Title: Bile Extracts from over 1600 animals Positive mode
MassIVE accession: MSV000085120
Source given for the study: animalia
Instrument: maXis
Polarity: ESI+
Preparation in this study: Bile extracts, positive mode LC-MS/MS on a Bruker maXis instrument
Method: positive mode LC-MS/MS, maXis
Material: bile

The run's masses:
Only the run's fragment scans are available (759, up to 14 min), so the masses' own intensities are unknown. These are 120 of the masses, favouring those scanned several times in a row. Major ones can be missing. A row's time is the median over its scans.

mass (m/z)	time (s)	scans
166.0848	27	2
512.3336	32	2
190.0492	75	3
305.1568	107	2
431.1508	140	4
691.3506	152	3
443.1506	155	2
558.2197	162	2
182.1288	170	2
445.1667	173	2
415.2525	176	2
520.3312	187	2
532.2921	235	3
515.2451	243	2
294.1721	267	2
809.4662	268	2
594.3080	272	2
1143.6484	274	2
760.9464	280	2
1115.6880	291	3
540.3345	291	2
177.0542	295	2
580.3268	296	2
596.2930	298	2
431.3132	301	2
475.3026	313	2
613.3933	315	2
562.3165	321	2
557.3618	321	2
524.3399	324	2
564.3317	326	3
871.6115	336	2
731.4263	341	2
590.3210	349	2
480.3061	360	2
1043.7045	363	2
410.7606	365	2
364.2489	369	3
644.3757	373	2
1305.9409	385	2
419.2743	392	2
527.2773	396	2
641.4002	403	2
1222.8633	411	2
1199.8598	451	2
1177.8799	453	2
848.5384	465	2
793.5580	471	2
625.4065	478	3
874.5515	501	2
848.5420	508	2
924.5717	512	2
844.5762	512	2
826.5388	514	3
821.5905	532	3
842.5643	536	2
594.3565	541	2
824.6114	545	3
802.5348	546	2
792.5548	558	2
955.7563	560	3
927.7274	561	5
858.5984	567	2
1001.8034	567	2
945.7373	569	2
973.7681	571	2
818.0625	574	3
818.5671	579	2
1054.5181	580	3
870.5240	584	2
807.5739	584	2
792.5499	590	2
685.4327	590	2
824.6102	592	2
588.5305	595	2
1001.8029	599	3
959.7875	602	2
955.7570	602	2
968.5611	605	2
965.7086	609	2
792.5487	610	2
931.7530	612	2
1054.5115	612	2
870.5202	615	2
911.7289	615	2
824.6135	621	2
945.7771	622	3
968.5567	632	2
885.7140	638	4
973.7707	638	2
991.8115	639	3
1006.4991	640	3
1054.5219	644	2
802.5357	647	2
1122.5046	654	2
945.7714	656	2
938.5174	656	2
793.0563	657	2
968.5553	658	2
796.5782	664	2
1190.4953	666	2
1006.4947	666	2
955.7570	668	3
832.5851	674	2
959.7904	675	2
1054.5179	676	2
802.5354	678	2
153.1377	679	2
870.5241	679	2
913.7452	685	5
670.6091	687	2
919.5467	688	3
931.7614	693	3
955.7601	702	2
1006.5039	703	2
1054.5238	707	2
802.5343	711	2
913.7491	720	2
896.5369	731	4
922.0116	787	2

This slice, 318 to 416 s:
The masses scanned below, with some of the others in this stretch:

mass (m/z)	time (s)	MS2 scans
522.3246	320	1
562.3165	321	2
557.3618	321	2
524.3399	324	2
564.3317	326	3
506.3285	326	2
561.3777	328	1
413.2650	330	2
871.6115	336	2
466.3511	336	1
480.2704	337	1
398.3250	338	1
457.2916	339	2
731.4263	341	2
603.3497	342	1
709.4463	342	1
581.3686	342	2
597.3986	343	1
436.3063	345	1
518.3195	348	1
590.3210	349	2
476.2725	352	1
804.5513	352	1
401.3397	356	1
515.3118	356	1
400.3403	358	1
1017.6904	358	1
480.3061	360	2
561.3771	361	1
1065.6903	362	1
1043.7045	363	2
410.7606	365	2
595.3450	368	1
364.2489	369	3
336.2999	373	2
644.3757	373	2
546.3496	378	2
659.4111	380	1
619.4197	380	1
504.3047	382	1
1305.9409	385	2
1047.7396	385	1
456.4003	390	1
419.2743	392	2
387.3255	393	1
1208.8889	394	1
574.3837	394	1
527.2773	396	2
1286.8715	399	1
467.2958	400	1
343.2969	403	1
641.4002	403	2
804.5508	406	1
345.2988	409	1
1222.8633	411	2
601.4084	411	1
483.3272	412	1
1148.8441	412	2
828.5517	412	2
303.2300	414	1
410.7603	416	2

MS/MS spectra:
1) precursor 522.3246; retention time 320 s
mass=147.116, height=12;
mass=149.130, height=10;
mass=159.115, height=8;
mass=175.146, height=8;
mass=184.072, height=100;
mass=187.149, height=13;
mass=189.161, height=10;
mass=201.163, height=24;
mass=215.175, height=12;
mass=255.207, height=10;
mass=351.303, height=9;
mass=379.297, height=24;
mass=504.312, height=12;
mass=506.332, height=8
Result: Fragments with one fitting formula: 147.116 C11H15+. No formula scored well. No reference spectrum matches.

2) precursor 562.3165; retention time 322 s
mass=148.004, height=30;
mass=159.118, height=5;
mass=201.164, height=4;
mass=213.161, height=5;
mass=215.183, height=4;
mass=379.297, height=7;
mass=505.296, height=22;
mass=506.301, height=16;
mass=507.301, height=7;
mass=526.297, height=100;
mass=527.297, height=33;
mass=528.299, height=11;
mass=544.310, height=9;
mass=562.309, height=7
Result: Tentative composition C29H49NNaO6S+.
Peak formulas, by exact mass:
  m/z 159.118 C12H15+
  m/z 201.164 C15H21+
  m/z 215.183 C13H27S+
  m/z 506.301 C27H47NaO5S+•
  m/z 544.310 C29H47NNaO5S+ (loss of H2O)

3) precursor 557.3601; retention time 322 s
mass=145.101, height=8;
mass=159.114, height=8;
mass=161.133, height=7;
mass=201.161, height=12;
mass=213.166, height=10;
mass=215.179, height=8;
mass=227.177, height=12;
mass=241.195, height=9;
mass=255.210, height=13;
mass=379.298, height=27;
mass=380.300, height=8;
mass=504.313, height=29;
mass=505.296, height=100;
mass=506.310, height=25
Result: Tentative composition C29H53N2O6S+.

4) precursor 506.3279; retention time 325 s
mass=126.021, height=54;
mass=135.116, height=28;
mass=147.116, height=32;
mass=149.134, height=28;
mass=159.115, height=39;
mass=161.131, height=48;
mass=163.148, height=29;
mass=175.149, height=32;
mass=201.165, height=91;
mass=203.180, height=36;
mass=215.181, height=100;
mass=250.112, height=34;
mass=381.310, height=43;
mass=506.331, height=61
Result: Ion C29H48NO4S+, likely [M+H-2H2O]+ of C29H51NO6S; structure open.
Peak formulas, by exact mass:
  m/z 126.021 C2H8NO3S+
  m/z 135.116 C10H15+
  m/z 147.116 C11H15+
  m/z 161.131 C12H17+
  m/z 163.148 C12H19+
  m/z 201.165 C15H21+
  m/z 203.180 C15H23+
  m/z 250.112 C10H20NO4S+
  m/z 506.331 C29H48NO4S+ (precursor)
Ranked candidates for C29H51NO6S [M+H-2H2O]+:
  3alpha,7alpha-dihydroxy-5beta-cholestan-26-oyl taurine, CC(CCCC(C)C1CCC2C3C(O)CC4CC(O)CCC4(C)C3CCC12C)C(=O)NCCS(=O)(=O)O 48%
  other 52%

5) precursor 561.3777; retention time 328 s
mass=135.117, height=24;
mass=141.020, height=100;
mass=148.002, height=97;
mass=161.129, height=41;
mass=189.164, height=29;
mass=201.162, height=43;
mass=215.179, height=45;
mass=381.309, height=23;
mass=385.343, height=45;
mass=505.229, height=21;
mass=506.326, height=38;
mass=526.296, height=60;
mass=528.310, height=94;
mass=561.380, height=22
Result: Tentative composition C33H53O7+. Some main peaks are unassigned, so the spectrum may be mixed.

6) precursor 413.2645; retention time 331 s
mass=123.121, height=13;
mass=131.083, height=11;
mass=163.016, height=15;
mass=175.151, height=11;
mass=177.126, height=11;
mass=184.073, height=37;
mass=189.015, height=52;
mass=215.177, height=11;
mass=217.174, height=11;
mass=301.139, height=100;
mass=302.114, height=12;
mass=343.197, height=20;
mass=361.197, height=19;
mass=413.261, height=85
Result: Candidate ion formulas, none certain: C24H38NaO4+, score 0.14. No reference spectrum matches.

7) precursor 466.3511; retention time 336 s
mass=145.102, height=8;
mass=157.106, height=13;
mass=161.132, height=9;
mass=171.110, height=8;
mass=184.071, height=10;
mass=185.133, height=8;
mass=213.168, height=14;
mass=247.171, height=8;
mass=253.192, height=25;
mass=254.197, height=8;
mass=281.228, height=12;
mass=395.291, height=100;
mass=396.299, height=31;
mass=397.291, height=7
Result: Tentative composition C27H48NO5+. The call may need more than this one scan.
Peak formulas, by exact mass:
  m/z 145.102 C11H13+
  m/z 161.132 C12H17+
  m/z 185.133 C14H17+
  m/z 247.171 C16H23O2+
  m/z 395.291 C27H39O2+
  m/z 396.299 C27H40O2+•

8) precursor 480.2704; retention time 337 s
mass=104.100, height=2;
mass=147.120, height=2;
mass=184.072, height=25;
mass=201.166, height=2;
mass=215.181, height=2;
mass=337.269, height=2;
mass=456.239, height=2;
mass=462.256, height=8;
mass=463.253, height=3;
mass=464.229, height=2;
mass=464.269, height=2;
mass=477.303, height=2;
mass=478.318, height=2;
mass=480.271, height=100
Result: Tentative composition C22H43NO8P+.

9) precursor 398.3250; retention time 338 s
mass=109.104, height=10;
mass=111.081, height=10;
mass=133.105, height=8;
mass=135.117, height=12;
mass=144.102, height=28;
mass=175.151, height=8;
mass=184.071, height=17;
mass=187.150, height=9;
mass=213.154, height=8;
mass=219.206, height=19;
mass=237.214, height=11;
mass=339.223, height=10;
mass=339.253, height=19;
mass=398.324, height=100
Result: Neutral losses: C3H9N to 339.253. Fragments with one fitting formula: 144.102 C7H14NO2+, 135.117 C10H15+, 111.081 C7H11O+. No formula scored well. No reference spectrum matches.

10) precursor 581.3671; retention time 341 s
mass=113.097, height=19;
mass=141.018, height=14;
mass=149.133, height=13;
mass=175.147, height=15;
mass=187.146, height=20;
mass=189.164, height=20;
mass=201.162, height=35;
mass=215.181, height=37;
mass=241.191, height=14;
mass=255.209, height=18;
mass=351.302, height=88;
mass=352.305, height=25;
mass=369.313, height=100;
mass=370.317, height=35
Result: Tentative composition C32H53O9+.
Peak formulas, by exact mass:
  m/z 113.097 C7H13O+
  m/z 141.018 C6H5O4+
  m/z 149.133 C11H17+
  m/z 175.147 C13H19+
  m/z 189.164 C14H21+
  m/z 201.162 C15H21+
  m/z 215.181 C16H23+
  m/z 255.209 C19H27+
  m/z 351.302 C26H39+
  m/z 369.313 C26H41O+

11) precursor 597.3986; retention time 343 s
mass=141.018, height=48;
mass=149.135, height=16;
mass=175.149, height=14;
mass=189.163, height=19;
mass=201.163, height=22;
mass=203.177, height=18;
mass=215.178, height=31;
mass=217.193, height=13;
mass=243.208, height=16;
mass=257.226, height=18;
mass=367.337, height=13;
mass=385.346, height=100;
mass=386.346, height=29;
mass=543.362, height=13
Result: Ion C33H57O9+, likely [M+H]+ of C33H56O9; structure open.
Peak formulas, by exact mass:
  m/z 141.018 C6H5O4+
  m/z 175.149 C13H19+
  m/z 189.163 C14H21+
  m/z 201.163 C15H21+
  m/z 215.178 C16H23+
  m/z 217.193 C16H25+
  m/z 257.226 C19H29+
  m/z 367.337 C27H43+
  m/z 385.346 C27H45O+

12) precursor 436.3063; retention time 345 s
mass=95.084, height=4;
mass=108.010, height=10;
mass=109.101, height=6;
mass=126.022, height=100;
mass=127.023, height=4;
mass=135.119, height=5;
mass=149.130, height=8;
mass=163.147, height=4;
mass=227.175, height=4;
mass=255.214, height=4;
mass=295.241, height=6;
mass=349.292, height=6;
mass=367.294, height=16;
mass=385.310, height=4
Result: Ion C22H46NO5S+, likely [M+H]+ of C22H45NO5S; structure open.
Peak formulas, by exact mass:
  m/z 95.084 C7H11+
  m/z 109.101 C8H13+
  m/z 126.022 C2H8NO3S+
  m/z 163.147 C12H19+
  m/z 255.214 C16H31S+
  m/z 349.292 C19H41O5+ (loss of C3H5NS)
Ranked candidates for C22H45NO5S [M+H]+:
  CCCCCCCCCCCCCCCCCC(O)CC(=O)NCCS(=O)(=O)O (in silico) 20%
  other 80%

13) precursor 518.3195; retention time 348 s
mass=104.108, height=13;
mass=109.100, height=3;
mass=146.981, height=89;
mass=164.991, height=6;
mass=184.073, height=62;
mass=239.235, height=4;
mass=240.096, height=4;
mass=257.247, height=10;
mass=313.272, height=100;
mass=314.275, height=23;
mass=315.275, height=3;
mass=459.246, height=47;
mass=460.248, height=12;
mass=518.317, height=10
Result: Tentatively the lipid LPC 16:0 (C24H50NO7P, [M+Na]+).
Peak formulas, by exact mass:
  m/z 104.108 C5H14NO+
  m/z 146.981 C2H5NaO4P+
  m/z 164.991 C2H7NaO5P+
  m/z 257.247 C16H33O2+
  m/z 313.272 C19H37O3+
  m/z 459.246 C21H41NaO7P+ (loss of C3H9N)
  m/z 518.317 C24H50NNaO7P+ (precursor)

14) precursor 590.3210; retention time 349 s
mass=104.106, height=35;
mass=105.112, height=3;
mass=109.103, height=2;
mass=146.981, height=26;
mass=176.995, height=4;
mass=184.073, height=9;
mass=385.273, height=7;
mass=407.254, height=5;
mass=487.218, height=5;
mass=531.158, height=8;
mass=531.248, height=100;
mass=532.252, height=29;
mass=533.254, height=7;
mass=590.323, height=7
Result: Tentatively the lipid LPC 22:6 (C30H50NO7P, [M+Na]+).
Peak formulas, by exact mass:
  m/z 104.106 C5H14NO+
  m/z 146.981 C2H5NaO4P+
  m/z 487.218 C25H37NaO6P+
  m/z 531.248 C27H41NaO7P+ (loss of C3H9N)
  m/z 590.323 C30H50NNaO7P+ (precursor)

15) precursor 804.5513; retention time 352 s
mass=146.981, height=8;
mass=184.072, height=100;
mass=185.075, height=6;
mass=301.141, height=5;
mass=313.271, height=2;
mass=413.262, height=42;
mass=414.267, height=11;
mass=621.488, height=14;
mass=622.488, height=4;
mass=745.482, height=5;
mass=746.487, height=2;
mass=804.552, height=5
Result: Likely the lipid PC 38:7 (C46H78NO8P, [M+H]+). This scan alone may not settle the call.
Peak formulas, by exact mass:
  m/z 745.482 C43H70O8P+ (loss of C3H9N)
  m/z 804.552 C46H79NO8P+ (precursor)

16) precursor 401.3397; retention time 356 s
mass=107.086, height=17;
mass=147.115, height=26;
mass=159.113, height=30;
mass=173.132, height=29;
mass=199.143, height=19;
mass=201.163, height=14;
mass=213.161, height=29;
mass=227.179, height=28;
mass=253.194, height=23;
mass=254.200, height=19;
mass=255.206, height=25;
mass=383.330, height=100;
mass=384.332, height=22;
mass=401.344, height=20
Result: Ion formula C27H45O2+; adduct and structure open.

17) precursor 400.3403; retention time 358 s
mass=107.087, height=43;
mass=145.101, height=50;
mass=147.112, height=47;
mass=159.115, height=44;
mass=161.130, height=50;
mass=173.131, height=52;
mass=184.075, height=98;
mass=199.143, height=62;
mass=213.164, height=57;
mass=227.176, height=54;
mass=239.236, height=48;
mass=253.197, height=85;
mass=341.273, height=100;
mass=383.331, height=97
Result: Fragments with one fitting formula: 147.112 C6H15N2O2+, 145.101 C11H13+. No formula scored well. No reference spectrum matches.

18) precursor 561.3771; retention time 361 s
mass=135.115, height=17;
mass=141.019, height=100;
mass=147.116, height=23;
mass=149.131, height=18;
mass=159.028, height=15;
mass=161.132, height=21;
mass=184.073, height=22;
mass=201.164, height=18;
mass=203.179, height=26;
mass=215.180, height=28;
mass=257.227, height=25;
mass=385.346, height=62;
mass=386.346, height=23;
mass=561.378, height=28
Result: Tentative composition C33H53O7+.
Peak formulas, by exact mass:
  m/z 141.019 C6H5O4+
  m/z 147.116 C11H15+
  m/z 159.028 C6H7O5+
  m/z 161.132 C12H17+
  m/z 201.164 C15H21+
  m/z 203.179 C15H23+
  m/z 215.180 C16H23+
  m/z 257.227 C19H29+
  m/z 385.346 C27H45O+
  m/z 561.378 C33H53O7+ (precursor)

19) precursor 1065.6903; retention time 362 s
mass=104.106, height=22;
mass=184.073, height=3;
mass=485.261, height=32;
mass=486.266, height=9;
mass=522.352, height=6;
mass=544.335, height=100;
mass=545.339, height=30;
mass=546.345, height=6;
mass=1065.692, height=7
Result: Ion formula C52H104N2NaO14P2+; adduct and structure open. Some main peaks are unassigned, so the spectrum may be mixed.

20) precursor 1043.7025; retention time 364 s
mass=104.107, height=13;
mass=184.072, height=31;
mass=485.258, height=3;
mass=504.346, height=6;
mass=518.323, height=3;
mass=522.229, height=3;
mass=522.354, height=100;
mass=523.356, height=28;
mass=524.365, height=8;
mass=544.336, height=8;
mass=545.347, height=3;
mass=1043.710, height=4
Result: Ion formula C52H105N2O14P2+; adduct and structure open. Some main peaks are unassigned, so the spectrum may be mixed.

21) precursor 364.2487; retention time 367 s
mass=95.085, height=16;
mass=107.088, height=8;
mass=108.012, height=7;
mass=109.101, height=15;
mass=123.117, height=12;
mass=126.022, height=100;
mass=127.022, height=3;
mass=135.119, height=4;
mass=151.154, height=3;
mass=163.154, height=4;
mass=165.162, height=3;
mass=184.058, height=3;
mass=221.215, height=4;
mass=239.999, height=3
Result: Level 3: C18H37NO4S | [M+H]+ | Tau-C16:0 or isomer | CCCCCCCCCCCCCCCC(=O)NCCS(=O)(=O)O Branching and double-bond position are not determined by this spectrum.
Peak formulas, by exact mass:
  m/z 95.085 C7H11+
  m/z 108.012 C2H6NO2S+
  m/z 109.101 C8H13+
  m/z 123.117 C9H15+
  m/z 126.022 C2H8NO3S+
  m/z 127.022 C6H7OS+

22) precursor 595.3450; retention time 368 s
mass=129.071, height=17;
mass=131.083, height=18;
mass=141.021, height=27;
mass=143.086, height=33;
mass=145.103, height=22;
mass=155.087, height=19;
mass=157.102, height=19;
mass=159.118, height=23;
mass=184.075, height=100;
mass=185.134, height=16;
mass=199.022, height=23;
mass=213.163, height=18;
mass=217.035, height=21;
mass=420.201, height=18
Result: Fragments with one fitting formula: 157.102 C12H13+, 143.086 C11H11+, 129.071 C10H9+. No formula scored well. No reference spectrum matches.

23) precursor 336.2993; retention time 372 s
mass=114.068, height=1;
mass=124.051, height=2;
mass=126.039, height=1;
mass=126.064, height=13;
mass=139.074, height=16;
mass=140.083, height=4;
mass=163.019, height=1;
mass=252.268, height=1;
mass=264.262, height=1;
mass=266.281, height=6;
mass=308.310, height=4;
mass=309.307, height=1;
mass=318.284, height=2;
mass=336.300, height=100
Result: Tentative composition C20H38N3O+. This scan alone may not settle the call.

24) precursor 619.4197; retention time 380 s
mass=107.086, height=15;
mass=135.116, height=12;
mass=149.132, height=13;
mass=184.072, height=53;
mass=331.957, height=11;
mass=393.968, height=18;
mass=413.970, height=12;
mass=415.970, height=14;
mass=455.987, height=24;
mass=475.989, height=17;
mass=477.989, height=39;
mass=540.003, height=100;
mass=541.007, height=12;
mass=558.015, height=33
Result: Fragments with one fitting formula: 149.132 C11H17+, 107.086 C8H11+. No formula scored well. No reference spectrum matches.

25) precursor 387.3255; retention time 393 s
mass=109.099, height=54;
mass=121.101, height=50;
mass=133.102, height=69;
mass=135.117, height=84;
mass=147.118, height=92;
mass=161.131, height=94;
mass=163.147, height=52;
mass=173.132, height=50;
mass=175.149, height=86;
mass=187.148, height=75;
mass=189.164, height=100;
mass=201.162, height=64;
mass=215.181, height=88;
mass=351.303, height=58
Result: Ion formula C26H43O2+; adduct and structure open.
Peak formulas, by exact mass:
  m/z 121.101 C9H13+
  m/z 133.102 C10H13+
  m/z 135.117 C10H15+
  m/z 147.118 C11H15+
  m/z 161.131 C12H17+
  m/z 163.147 C12H19+
  m/z 173.132 C13H17+
  m/z 175.149 C13H19+
  m/z 187.148 C14H19+
  m/z 189.164 C14H21+
  m/z 201.162 C15H21+
  m/z 351.303 C26H39+ (loss of 2 H2O)
Ranked candidates:
  CC(O)C(O)CCC(C)C1CCC2C3C(O)CC4CC(O)CCC4(C)C3CCC12C as [M+H-2H2O]+ (in silico) 8%
  CCC(=O)CCC(C)C1CCC2C3CC=C4CC(O)CCC4(C)C3CCC12C as [M+H]+ 4%
  CC(CCC(O)CCO)C1CCC2C3C(O)CC4CC(O)CCC4(C)C3CCC12C as [M+H-2H2O]+ (in silico) 4%
  CC(=O)CCCC(C)C1CCC2C3CC=C4CC(O)CCC4(C)C3CCC12C as [M+H]+ 3%
  other 81%

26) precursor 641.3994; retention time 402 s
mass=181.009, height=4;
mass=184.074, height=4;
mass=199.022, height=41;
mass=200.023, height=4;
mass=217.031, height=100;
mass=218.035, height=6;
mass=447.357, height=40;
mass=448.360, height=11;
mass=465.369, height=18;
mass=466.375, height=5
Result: Ion C36H58NaO8+, likely [M+Na]+ of C36H58O8; structure open.
Peak formulas, by exact mass:
  m/z 199.022 C6H8NaO6+
  m/z 217.031 C6H10NaO7+
  m/z 447.357 C30H48NaO+
  m/z 465.369 C30H50NaO2+

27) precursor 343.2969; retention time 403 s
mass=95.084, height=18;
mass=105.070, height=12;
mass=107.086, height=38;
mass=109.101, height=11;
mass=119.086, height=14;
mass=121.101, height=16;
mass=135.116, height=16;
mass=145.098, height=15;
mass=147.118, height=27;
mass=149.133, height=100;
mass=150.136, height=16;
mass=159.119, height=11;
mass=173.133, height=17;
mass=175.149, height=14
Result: Tentative composition C24H39O+.
Peak formulas, by exact mass:
  m/z 95.084 C7H11+
  m/z 105.070 C8H9+
  m/z 107.086 C8H11+
  m/z 109.101 C8H13+
  m/z 119.086 C9H11+
  m/z 121.101 C9H13+
  m/z 135.116 C10H15+
  m/z 147.118 C11H15+
  m/z 149.133 C11H17+
  m/z 173.133 C13H17+

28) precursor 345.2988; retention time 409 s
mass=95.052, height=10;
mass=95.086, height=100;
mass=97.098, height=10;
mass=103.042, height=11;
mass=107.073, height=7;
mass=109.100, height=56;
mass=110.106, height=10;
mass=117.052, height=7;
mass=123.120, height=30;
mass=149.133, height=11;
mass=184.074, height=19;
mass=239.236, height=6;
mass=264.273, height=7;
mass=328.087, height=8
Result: Ion formula C20H41O4+; adduct and structure open.
Peak formulas, by exact mass:
  m/z 95.086 C7H11+
  m/z 109.100 C8H13+
  m/z 149.133 C11H17+
  m/z 239.236 C16H31O+

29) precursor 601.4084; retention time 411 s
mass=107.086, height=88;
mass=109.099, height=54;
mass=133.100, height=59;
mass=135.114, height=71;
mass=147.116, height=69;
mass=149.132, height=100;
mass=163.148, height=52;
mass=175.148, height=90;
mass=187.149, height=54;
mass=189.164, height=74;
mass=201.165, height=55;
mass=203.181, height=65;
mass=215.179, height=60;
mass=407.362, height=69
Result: C36H57O7+ fits the precursor's mass; [M+H]+ of C36H56O7. Structure not assigned.
Peak formulas, by exact mass:
  m/z 107.086 C8H11+
  m/z 133.100 C10H13+
  m/z 147.116 C11H15+
  m/z 149.132 C11H17+
  m/z 163.148 C12H19+
  m/z 175.148 C13H19+
  m/z 187.149 C14H19+
  m/z 189.164 C14H21+
  m/z 215.179 C16H23+

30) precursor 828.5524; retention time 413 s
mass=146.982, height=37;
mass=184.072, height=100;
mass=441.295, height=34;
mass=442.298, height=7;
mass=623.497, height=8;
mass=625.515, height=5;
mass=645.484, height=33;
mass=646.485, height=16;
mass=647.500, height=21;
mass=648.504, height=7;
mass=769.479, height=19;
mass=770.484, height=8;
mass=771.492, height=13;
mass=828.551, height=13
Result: Ion C48H79NO8P+, likely [M+H]+ of C48H78NO8P; structure open. Likely class: Glycerophospholipids.
Peak formulas, by exact mass:
  m/z 441.295 C21H46O7P+
  m/z 769.479 C45H70O8P+ (loss of C3H9N)
  m/z 771.492 C45H72O8P+ (loss of C3H7N)
  m/z 828.551 C48H79NO8P+ (precursor)

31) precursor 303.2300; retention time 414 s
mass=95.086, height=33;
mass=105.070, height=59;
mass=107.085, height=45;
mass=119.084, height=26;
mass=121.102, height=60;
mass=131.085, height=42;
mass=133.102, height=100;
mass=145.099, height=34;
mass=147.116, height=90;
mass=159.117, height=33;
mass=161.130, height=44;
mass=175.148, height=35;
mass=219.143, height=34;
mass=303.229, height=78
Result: Ion formula C20H31O2+; adduct and structure open.
Peak formulas, by exact mass:
  m/z 95.086 C7H11+
  m/z 105.070 C8H9+
  m/z 107.085 C8H11+
  m/z 121.102 C9H13+
  m/z 131.085 C10H11+
  m/z 133.102 C10H13+
  m/z 147.116 C11H15+
  m/z 159.117 C12H15+
  m/z 175.148 C13H19+
  m/z 303.229 C20H31O2+ (precursor)

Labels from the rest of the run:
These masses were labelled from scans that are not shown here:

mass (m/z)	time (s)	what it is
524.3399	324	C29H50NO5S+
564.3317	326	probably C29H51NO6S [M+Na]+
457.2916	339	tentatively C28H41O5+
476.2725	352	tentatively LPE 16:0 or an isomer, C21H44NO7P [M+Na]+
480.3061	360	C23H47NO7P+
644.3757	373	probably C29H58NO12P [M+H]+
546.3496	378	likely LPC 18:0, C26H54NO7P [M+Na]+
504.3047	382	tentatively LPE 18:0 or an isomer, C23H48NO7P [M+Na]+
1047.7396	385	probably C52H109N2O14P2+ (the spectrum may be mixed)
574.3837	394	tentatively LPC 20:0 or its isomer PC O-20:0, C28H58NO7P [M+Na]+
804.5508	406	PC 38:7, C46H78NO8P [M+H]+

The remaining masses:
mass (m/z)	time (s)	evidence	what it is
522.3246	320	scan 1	no label
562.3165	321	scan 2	tentatively C29H49NNaO6S+
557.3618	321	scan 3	tentatively C29H53N2O6S+
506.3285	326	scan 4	probably C29H51NO6S [M+H-2H2O]+
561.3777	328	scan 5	tentatively C33H53O7+ (the spectrum may be mixed)
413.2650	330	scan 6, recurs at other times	no label (perhaps background, or a peak's tail)
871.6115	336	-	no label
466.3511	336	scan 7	tentatively C27H48NO5+
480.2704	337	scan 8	tentatively C22H43NO8P+
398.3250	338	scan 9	no label
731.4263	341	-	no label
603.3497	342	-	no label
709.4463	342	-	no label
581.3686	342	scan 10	tentatively C32H53O9+
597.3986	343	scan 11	probably C33H56O9 [M+H]+
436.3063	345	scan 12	probably C22H45NO5S [M+H]+
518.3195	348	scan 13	tentatively LPC 16:0, C24H50NO7P [M+Na]+
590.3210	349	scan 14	tentatively LPC 22:6, C30H50NO7P [M+Na]+
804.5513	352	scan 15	likely PC 38:7, C46H78NO8P [M+H]+
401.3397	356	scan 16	probably C27H45O2+
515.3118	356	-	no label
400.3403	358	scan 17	no label
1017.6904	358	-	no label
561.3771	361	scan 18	tentatively C33H53O7+
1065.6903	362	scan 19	probably C52H104N2NaO14P2+ (the spectrum may be mixed)
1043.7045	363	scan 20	probably C52H105N2O14P2+ (the spectrum may be mixed)
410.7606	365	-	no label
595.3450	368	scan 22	no label
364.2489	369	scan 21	tentatively Tau-C16:0 or an isomer, C18H37NO4S [M+H]+
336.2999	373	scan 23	tentatively C20H38N3O+
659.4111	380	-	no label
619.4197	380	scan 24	no label
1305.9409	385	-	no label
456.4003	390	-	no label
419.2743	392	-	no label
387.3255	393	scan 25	C26H43O2+
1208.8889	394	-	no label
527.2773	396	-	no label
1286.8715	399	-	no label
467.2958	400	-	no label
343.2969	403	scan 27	tentatively C24H39O+
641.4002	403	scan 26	probably C36H58O8 [M+Na]+
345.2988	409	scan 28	C20H41O4+
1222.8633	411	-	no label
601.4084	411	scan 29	probably C36H56O7 [M+H]+
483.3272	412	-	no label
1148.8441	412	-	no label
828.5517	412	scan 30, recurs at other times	probably C48H78NO8P [M+H]+ (perhaps background, or a peak's tail)
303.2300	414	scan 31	C20H31O2+
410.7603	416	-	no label